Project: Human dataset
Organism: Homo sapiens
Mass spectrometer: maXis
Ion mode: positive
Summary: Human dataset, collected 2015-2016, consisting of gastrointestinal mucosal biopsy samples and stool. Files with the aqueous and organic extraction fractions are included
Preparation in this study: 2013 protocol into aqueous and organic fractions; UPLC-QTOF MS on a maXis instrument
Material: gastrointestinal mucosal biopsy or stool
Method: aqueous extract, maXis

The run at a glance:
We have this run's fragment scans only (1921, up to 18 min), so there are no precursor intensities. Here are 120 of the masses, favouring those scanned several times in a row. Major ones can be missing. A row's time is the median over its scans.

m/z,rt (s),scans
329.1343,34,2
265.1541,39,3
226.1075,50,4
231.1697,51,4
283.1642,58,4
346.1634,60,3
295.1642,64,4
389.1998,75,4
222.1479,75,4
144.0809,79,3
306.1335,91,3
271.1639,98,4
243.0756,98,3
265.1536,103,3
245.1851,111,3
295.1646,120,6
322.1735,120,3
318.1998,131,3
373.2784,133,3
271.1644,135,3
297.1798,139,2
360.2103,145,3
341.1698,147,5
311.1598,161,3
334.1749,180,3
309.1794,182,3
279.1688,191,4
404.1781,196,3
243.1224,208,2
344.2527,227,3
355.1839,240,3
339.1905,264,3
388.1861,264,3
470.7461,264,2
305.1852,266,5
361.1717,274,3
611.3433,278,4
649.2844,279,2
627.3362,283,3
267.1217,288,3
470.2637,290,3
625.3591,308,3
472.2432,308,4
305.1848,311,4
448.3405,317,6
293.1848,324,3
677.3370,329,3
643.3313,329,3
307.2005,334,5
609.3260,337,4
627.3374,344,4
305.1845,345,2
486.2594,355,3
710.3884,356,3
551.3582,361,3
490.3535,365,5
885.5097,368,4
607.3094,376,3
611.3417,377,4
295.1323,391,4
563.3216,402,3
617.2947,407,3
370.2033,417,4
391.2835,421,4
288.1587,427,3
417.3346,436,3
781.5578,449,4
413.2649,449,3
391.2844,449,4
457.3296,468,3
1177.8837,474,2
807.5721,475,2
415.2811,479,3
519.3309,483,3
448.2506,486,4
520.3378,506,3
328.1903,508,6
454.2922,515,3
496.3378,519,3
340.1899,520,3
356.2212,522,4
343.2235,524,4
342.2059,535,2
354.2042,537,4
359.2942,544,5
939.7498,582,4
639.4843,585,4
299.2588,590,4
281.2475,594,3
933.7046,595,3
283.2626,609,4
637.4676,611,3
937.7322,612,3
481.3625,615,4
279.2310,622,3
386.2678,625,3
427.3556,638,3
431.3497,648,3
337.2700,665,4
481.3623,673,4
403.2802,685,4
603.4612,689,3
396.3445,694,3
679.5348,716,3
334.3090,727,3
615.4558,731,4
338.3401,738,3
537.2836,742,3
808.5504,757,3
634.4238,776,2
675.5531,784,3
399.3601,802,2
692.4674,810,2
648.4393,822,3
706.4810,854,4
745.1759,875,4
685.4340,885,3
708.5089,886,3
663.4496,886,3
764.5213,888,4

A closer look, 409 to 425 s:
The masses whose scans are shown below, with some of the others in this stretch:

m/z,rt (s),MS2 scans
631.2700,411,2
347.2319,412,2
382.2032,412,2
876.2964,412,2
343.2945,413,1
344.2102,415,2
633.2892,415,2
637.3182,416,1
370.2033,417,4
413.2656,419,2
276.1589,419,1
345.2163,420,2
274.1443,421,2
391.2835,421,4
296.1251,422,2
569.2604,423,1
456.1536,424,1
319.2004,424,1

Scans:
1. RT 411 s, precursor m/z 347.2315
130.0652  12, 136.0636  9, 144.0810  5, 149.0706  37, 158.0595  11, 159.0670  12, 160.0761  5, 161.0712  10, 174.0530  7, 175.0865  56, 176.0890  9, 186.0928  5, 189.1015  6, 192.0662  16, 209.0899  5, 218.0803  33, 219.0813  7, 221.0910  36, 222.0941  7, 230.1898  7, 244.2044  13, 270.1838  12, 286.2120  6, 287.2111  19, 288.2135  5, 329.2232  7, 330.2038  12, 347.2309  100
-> C20H31N2O3+; most likely C20H30N2O3 as [M+H]+. No structure assigned.
Peak assignments: 347.2309 C20H31N2O3+ precursor; 329.2232 C20H29N2O2+ (loss of H2O); 287.2111 C18H27N2O+ (loss of C2H4O2); 270.1838 C18H24NO+ (loss of C2H7NO2); 244.2044 C17H26N+; 230.1898 C16H24N+; 221.0910 C11H13N2O3+; 218.0803 C12H12NO3+; 192.0662 C10H10NO3+; 189.1015 C11H13N2O+; 175.0865 C10H11N2O+; 161.0712 C9H9N2O+; 160.0761 C10H10NO+; 159.0670 C10H9NO+•; 158.0595 C10H8NO+; 149.0706 C8H9N2O+; 144.0810 C10H10N+; 136.0636 C7H8N2O+•; 130.0652 C9H8N+

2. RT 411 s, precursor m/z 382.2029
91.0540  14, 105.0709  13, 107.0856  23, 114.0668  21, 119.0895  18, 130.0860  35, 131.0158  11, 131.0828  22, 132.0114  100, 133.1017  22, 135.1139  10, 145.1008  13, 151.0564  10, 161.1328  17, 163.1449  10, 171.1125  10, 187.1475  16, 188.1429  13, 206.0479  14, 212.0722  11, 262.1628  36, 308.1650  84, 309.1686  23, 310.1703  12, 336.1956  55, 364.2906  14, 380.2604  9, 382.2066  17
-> Best ion formula, uncertain: C20H32NO4S+. This scan alone may not settle the call.
Peak assignments: 382.2066 C20H32NO4S+ precursor; 262.1628 C16H24NS+; 206.0479 C7H12NO4S+; 188.1429 C13H18N+; 187.1475 C14H19+; 161.1328 C12H17+; 145.1008 C11H13+; 133.1017 C10H13+; 132.0114 C4H6NO2S+; 131.0158 C5H7O2S+; 130.0860 C6H12NO2+; 119.0895 C6H15S+; 107.0856 C8H11+; 91.0540 C7H7+
Ranked candidates for C20H31NO4S [M+H]+: C=C1CCCC2(C)CC3OC(=O)C(CNC4(C)CCS(=O)(=O)C4)C3CC12: 18%; not listed: 82%

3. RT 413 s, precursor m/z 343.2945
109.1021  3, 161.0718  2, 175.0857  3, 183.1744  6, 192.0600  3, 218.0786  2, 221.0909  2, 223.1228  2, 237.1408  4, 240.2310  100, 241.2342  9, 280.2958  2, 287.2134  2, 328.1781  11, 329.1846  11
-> The ion is C19H39N2O3+. Class: Carboxylic acids and derivatives.
Peak assignments: 240.2310 C15H30NO+; 183.1744 C12H23O+

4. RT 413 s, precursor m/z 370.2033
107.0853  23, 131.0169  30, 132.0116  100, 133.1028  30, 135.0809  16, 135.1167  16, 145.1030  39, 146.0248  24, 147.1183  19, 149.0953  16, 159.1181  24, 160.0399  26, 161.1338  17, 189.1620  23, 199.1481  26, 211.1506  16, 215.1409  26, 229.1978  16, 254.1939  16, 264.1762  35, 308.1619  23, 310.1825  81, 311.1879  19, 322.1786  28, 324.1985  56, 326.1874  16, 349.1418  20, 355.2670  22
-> Best ion formula, uncertain: C19H32NO4S+. This scan alone may not settle the call.
Peak assignments: 324.1985 C18H30NO2S+ (loss of CH2O2); 310.1825 C17H28NO2S+ (loss of C2H4O2); 254.1939 C15H28NS+; 229.1978 C14H29S+; 211.1506 C13H23S+; 199.1481 C15H19+; 160.0399 C9H6NO2+; 149.0953 C10H13O+; 135.1167 C10H15+; 135.0809 C9H11O+; 132.0116 C4H6NO2S+; 131.0169 C5H7O2S+; 107.0853 C8H11+

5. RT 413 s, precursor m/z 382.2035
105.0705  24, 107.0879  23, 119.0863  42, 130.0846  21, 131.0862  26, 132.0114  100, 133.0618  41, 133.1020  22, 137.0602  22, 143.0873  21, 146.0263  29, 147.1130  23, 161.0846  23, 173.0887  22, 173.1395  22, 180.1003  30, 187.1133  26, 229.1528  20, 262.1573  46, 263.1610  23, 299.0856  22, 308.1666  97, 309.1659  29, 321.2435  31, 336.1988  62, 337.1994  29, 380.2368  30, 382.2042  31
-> Best ion formula, uncertain: C20H32NO4S+.

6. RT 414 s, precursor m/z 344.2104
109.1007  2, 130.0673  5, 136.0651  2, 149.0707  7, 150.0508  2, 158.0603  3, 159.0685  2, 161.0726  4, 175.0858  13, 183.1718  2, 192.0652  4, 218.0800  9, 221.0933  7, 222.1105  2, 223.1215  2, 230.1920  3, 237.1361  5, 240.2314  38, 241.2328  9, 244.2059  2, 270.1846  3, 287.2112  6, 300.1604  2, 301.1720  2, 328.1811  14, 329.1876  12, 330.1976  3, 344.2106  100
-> C23H26N3+; most likely C23H25N3 as [M+H]+. No structure assigned.

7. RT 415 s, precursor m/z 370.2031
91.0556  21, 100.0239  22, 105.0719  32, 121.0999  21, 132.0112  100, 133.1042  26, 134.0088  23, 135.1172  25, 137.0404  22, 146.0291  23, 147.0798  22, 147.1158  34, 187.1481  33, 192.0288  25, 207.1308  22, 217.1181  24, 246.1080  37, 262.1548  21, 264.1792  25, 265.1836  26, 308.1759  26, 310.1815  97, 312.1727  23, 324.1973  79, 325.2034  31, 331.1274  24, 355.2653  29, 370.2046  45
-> Best ion formula, uncertain: C19H32NO4S+. This scan alone may not settle the call.

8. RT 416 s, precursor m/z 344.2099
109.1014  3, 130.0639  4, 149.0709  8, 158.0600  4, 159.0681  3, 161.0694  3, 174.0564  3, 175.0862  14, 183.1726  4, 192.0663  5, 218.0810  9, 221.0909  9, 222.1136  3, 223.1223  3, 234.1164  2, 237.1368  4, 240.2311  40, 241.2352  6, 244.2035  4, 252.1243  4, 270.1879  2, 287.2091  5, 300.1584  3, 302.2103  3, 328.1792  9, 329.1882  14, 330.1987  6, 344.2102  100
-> C23H26N3+; most likely C23H25N3 as [M+H]+. No structure assigned.

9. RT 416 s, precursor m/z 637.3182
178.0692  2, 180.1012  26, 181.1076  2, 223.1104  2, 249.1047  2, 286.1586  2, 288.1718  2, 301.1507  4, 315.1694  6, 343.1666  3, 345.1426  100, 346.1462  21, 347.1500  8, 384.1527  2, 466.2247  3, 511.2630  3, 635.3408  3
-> Best ion formula, uncertain: C34H45N4O8+.
Peak assignments: 345.1426 C18H21N2O5+; 315.1694 C18H23N2O3+; 301.1507 C12H21N4O5+; 180.1012 C10H14NO2+

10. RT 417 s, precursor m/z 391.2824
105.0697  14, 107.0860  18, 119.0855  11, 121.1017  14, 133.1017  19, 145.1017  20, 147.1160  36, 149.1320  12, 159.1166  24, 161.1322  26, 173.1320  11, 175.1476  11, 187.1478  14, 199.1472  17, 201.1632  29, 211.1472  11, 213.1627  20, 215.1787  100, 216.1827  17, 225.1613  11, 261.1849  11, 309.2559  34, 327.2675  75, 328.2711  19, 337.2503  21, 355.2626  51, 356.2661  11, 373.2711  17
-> C24H38O4, seen as [M+H]+. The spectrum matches 12-Ketolithocholic acid, CC(CCC(=O)O)C1CCC2C3CCC4CC(O)CCC4(C)C3CC(=O)C12C (MSI level 2). Compound class: Lipids and lipid-like molecules > Steroids and steroid derivatives.
Peak assignments: 355.2626 C24H35O2+ (loss of 2 H2O); 327.2675 C23H35O+ (loss of CH2O2 + H2O); 309.2559 C23H33+; 261.1849 C17H25O2+; 215.1787 C16H23+; 213.1627 C16H21+; 211.1472 C16H19+; 201.1632 C15H21+; 199.1472 C15H19+; 187.1478 C14H19+; 175.1476 C13H19+; 173.1320 C13H17+; 161.1322 C12H17+; 159.1166 C12H15+; 149.1320 C11H17+; 147.1160 C11H15+; 145.1017 C11H13+; 133.1017 C10H13+; 121.1017 C9H13+; 119.0855 C9H11+; 107.0860 C8H11+; 105.0697 C8H9+

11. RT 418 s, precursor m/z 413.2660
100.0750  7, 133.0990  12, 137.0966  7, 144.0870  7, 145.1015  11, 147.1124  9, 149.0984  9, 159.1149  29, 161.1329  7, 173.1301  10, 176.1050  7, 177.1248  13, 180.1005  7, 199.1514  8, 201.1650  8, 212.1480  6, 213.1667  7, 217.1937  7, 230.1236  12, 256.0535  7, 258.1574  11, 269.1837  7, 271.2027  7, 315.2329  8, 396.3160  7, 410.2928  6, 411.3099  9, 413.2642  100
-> Elutes with scan 10, and the two masses fit one molecule, C24H38O4, as [M+H]+ there and [M+Na]+ here. That would make the ion C24H38NaO4+.

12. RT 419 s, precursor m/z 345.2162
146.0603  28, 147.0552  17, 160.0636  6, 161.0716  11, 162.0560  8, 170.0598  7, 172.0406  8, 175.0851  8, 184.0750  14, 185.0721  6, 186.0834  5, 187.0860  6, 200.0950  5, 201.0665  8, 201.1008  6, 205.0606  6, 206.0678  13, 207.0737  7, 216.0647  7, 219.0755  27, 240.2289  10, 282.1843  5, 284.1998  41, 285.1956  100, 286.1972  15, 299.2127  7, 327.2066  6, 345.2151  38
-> C20H29N2O3+; most likely C20H28N2O3 as [M+H]+. No structure assigned.
Peak assignments: 345.2151 C20H29N2O3+ precursor; 327.2066 C20H27N2O2+ (loss of H2O); 299.2127 C19H27N2O+ (loss of CH2O2); 285.1956 C18H25N2O+ (loss of C2H4O2); 284.1998 C19H26NO+ (loss of CH3NO2); 282.1843 C19H24NO+ (loss of CH5NO2); 219.0755 C11H11N2O3+; 216.0647 C12H10NO3+; 206.0678 C10H10N2O3+•; 205.0606 C10H9N2O3+; 201.0665 C11H9N2O2+; 187.0860 C11H11N2O+; 184.0750 C12H10NO+; 170.0598 C11H8NO+; 161.0716 C9H9N2O+; 147.0552 C8H7N2O+; 146.0603 C9H8NO+

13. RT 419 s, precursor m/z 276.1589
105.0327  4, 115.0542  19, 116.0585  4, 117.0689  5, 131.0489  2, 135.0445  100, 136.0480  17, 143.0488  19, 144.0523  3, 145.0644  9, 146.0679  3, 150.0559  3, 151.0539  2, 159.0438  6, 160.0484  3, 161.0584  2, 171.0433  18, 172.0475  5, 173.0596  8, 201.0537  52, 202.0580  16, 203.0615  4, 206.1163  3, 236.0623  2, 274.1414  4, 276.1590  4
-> The ion is C16H22NO3+. Class: Benzodioxoles.
Peak assignments: 276.1590 C16H22NO3+ precursor; 173.0596 C11H9O2+; 159.0438 C10H7O2+; 145.0644 C10H9O+; 143.0488 C10H7O+; 135.0445 C8H7O2+; 117.0689 C9H9+; 115.0542 C9H7+

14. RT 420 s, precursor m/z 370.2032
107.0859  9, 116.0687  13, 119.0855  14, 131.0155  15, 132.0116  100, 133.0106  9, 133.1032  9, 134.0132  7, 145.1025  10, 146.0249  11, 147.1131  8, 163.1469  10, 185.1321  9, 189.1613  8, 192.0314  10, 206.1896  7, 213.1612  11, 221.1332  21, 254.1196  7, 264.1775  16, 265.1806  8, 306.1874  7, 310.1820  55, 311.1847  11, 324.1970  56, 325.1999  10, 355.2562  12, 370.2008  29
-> Best ion formula, uncertain: C19H32NO4S+.
Peak assignments: 370.2008 C19H32NO4S+ precursor; 310.1820 C17H28NO2S+ (loss of C2H4O2); 306.1874 C18H28NOS+ (loss of CH2O2 + H2O); 264.1775 C16H26NS+; 254.1196 C13H20NO2S+; 221.1332 C17H17+; 206.1896 C14H24N+; 192.0314 C6H10NO4S+; 185.1321 C14H17+; 133.0106 C8H5S+; 132.0116 C4H6NO2S+; 131.0155 C5H7O2S+; 119.0855 C9H11+; 107.0859 C8H11+

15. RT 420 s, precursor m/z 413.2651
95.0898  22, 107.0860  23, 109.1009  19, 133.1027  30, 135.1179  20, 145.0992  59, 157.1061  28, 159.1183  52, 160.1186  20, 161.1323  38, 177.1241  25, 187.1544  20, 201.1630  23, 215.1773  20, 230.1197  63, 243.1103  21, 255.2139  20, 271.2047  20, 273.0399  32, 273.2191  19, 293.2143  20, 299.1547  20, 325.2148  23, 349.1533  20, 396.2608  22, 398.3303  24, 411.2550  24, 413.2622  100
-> Appears at about the same time as scan 10, and together they fit one molecule, C24H38O4, as [M+H]+ there and [M+Na]+ here. Without that clue: Small ions: 161.1323 C12H17+, 109.1009 C8H13+, 107.0860 C8H11+.

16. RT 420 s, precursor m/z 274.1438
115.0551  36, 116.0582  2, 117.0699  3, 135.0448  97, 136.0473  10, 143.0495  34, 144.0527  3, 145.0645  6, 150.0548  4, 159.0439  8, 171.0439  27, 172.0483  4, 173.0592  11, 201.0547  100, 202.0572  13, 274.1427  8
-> [M+H]+, C16H19NO3, c1cc(C=CC=CC(=O)NCC(C)C)cc2c1OCO2, Piperlonguminine [level 2]. Class: Organoheterocyclic compounds > Benzodioxoles.
Peak assignments: 274.1427 C16H20NO3+ precursor; 201.0547 C12H9O3+ from *C(=O)C=CC=Cc1ccc2c(c1)OCO2; 173.0592 C11H9O2+ from *C=CC=Cc1ccc2c(c1)OCO2; 171.0439 C11H7O2+; 159.0439 C10H7O2+; 150.0548 C8H8NO2+; 145.0645 C10H9O+; 143.0495 C10H7O+; 135.0448 C8H7O2+; 117.0699 C9H9+; 115.0551 C9H7+

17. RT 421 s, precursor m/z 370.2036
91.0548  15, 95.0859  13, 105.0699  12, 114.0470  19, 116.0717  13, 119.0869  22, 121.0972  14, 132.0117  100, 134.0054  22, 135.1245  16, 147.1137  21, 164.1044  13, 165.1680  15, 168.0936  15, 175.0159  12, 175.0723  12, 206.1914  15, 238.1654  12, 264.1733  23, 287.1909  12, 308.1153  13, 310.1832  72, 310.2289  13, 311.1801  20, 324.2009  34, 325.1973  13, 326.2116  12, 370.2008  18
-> Best ion formula, uncertain: C19H32NO4S+.
Peak assignments: 370.2008 C19H32NO4S+ precursor; 324.2009 C18H30NO2S+ (loss of CH2O2); 310.1832 C17H28NO2S+ (loss of C2H4O2); 264.1733 C19H22N+; 206.1914 C14H24N+; 168.0936 C13H12+•; 134.0054 C7H4NS+; 132.0117 C4H6NO2S+; 114.0470 C9H6+•; 105.0699 C8H9+; 95.0859 C7H11+; 91.0548 C7H7+

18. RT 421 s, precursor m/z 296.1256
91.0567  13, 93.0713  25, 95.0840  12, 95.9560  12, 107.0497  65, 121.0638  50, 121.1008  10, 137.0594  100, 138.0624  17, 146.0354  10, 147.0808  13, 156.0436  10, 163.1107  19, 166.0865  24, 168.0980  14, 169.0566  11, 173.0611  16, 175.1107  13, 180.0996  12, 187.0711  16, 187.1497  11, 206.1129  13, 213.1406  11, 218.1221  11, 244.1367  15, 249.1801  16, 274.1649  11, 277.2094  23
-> Elutes with scan 16, and together they fit one molecule, C16H19NO3, as [M+H]+ there and [M+Na]+ here. [M+Na]+ of C16H19NO3; probably Piperlonguminine, CC(C)CNC(=O)C=CC=Cc1ccc2c(c1)OCO2 or a near isomer. Class: Benzodioxoles. This ion alone may not settle the call.
Peak assignments: 180.0996 C8H15NNaO2+; 175.1107 C12H15O+; 166.0865 C9H12NO2+; 163.1107 C11H15O+; 156.0436 C10H6NO+; 147.0808 C10H11O+; 146.0354 C9H6O2+•; 137.0594 C8H9O2+; 121.1008 C9H13+; 121.0638 C8H9O+; 107.0497 C7H7O+

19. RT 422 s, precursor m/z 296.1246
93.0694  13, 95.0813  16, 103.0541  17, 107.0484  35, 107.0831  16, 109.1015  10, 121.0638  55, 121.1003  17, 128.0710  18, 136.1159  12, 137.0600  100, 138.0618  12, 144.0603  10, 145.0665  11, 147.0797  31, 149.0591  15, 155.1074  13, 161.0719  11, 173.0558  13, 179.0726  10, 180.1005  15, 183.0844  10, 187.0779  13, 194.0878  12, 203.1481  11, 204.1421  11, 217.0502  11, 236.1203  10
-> Comes out with scan 16, and the two masses fit one molecule, C16H19NO3, as [M+H]+ there and [M+Na]+ here. [M+Na]+ of C16H19NO3; probably Piperlonguminine, CC(C)CNC(=O)C=CC=Cc1ccc2c(c1)OCO2 or a near isomer. Class: Benzodioxoles. This ion alone may not settle the call.
Peak assignments: 179.0726 C13H9N+•; 155.1074 C9H15O2+; 149.0591 C9H9O2+; 147.0797 C10H11O+; 137.0600 C8H9O2+; 128.0710 C6H10NO2+; 121.1003 C9H13+; 121.0638 C8H9O+; 109.1015 C8H13+; 107.0484 C7H7O+; 103.0541 C8H7+; 93.0694 C7H9+

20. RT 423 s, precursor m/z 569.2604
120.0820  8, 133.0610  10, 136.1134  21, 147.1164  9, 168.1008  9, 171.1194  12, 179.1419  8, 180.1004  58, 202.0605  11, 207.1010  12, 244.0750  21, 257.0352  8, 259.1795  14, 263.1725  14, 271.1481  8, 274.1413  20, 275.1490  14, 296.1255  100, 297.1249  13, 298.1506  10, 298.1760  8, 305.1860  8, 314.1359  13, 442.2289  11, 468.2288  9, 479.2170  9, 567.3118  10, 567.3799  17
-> Elutes with scan 16, and together they fit one molecule, C16H19NO3, as [M+H]+ there and [2M+Na]+ here. [2M+Na]+ of C16H19NO3; probably Piperlonguminine, CC(C)CNC(=O)C=CC=Cc1ccc2c(c1)OCO2 or a near isomer. Class: Benzodioxoles. This ion alone may not settle the call.
Peak assignments: 314.1359 C16H21NNaO4+; 298.1760 C17H25NNaO2+; 296.1255 C16H19NNaO3+; 275.1490 C13H23O6+; 274.1413 C14H21NNaO3+; 271.1481 C21H19+; 263.1725 C13H24N2NaO2+; 244.0750 C17H10NO+; 207.1010 C12H15O3+; 202.0605 C10H11NaO3+•; 180.1004 C8H15NNaO2+; 179.1419 C12H19O+; 147.1164 C11H15+; 133.0610 C4H9N2O3+

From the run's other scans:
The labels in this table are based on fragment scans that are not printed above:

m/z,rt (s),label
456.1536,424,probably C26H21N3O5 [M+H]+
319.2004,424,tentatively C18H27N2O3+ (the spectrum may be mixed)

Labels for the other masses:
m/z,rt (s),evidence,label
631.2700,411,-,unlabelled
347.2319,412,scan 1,probably C20H30N2O3 [M+H]+
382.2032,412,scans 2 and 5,tentatively C20H32NO4S+
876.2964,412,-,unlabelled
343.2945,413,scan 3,C19H39N2O3+
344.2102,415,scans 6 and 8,probably C23H25N3 [M+H]+
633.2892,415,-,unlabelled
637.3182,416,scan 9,tentatively C34H45N4O8+
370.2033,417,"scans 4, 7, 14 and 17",tentatively C19H32NO4S+
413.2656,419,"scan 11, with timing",probably [M+Na]+ of the molecule that gives 391.2835 (putatively 12-Ketolithocholic acid)
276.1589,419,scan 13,C16H22NO3+
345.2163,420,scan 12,probably C20H28N2O3 [M+H]+
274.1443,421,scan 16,"putatively Piperlonguminine, C16H19NO3 [M+H]+"
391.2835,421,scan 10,"putatively 12-Ketolithocholic acid, C24H38O4 [M+H]+"
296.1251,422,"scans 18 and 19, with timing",probably [M+Na]+ of the molecule that gives 274.1443 (putatively Piperlonguminine)
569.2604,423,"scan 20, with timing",probably [2M+Na]+ of the molecule that gives 274.1443 (putatively Piperlonguminine)

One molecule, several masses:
- At 421 s, 3 masses probably come from one molecule, putatively Piperlonguminine (C16H19NO3): 274.1443 [M+H]+, 296.1251 [M+Na]+ and 569.2604 [2M+Na]+.
- At 421 s, 2 masses probably come from one molecule, putatively 12-Ketolithocholic acid (C24H38O4): 391.2835 [M+H]+ and 413.2656 [M+Na]+.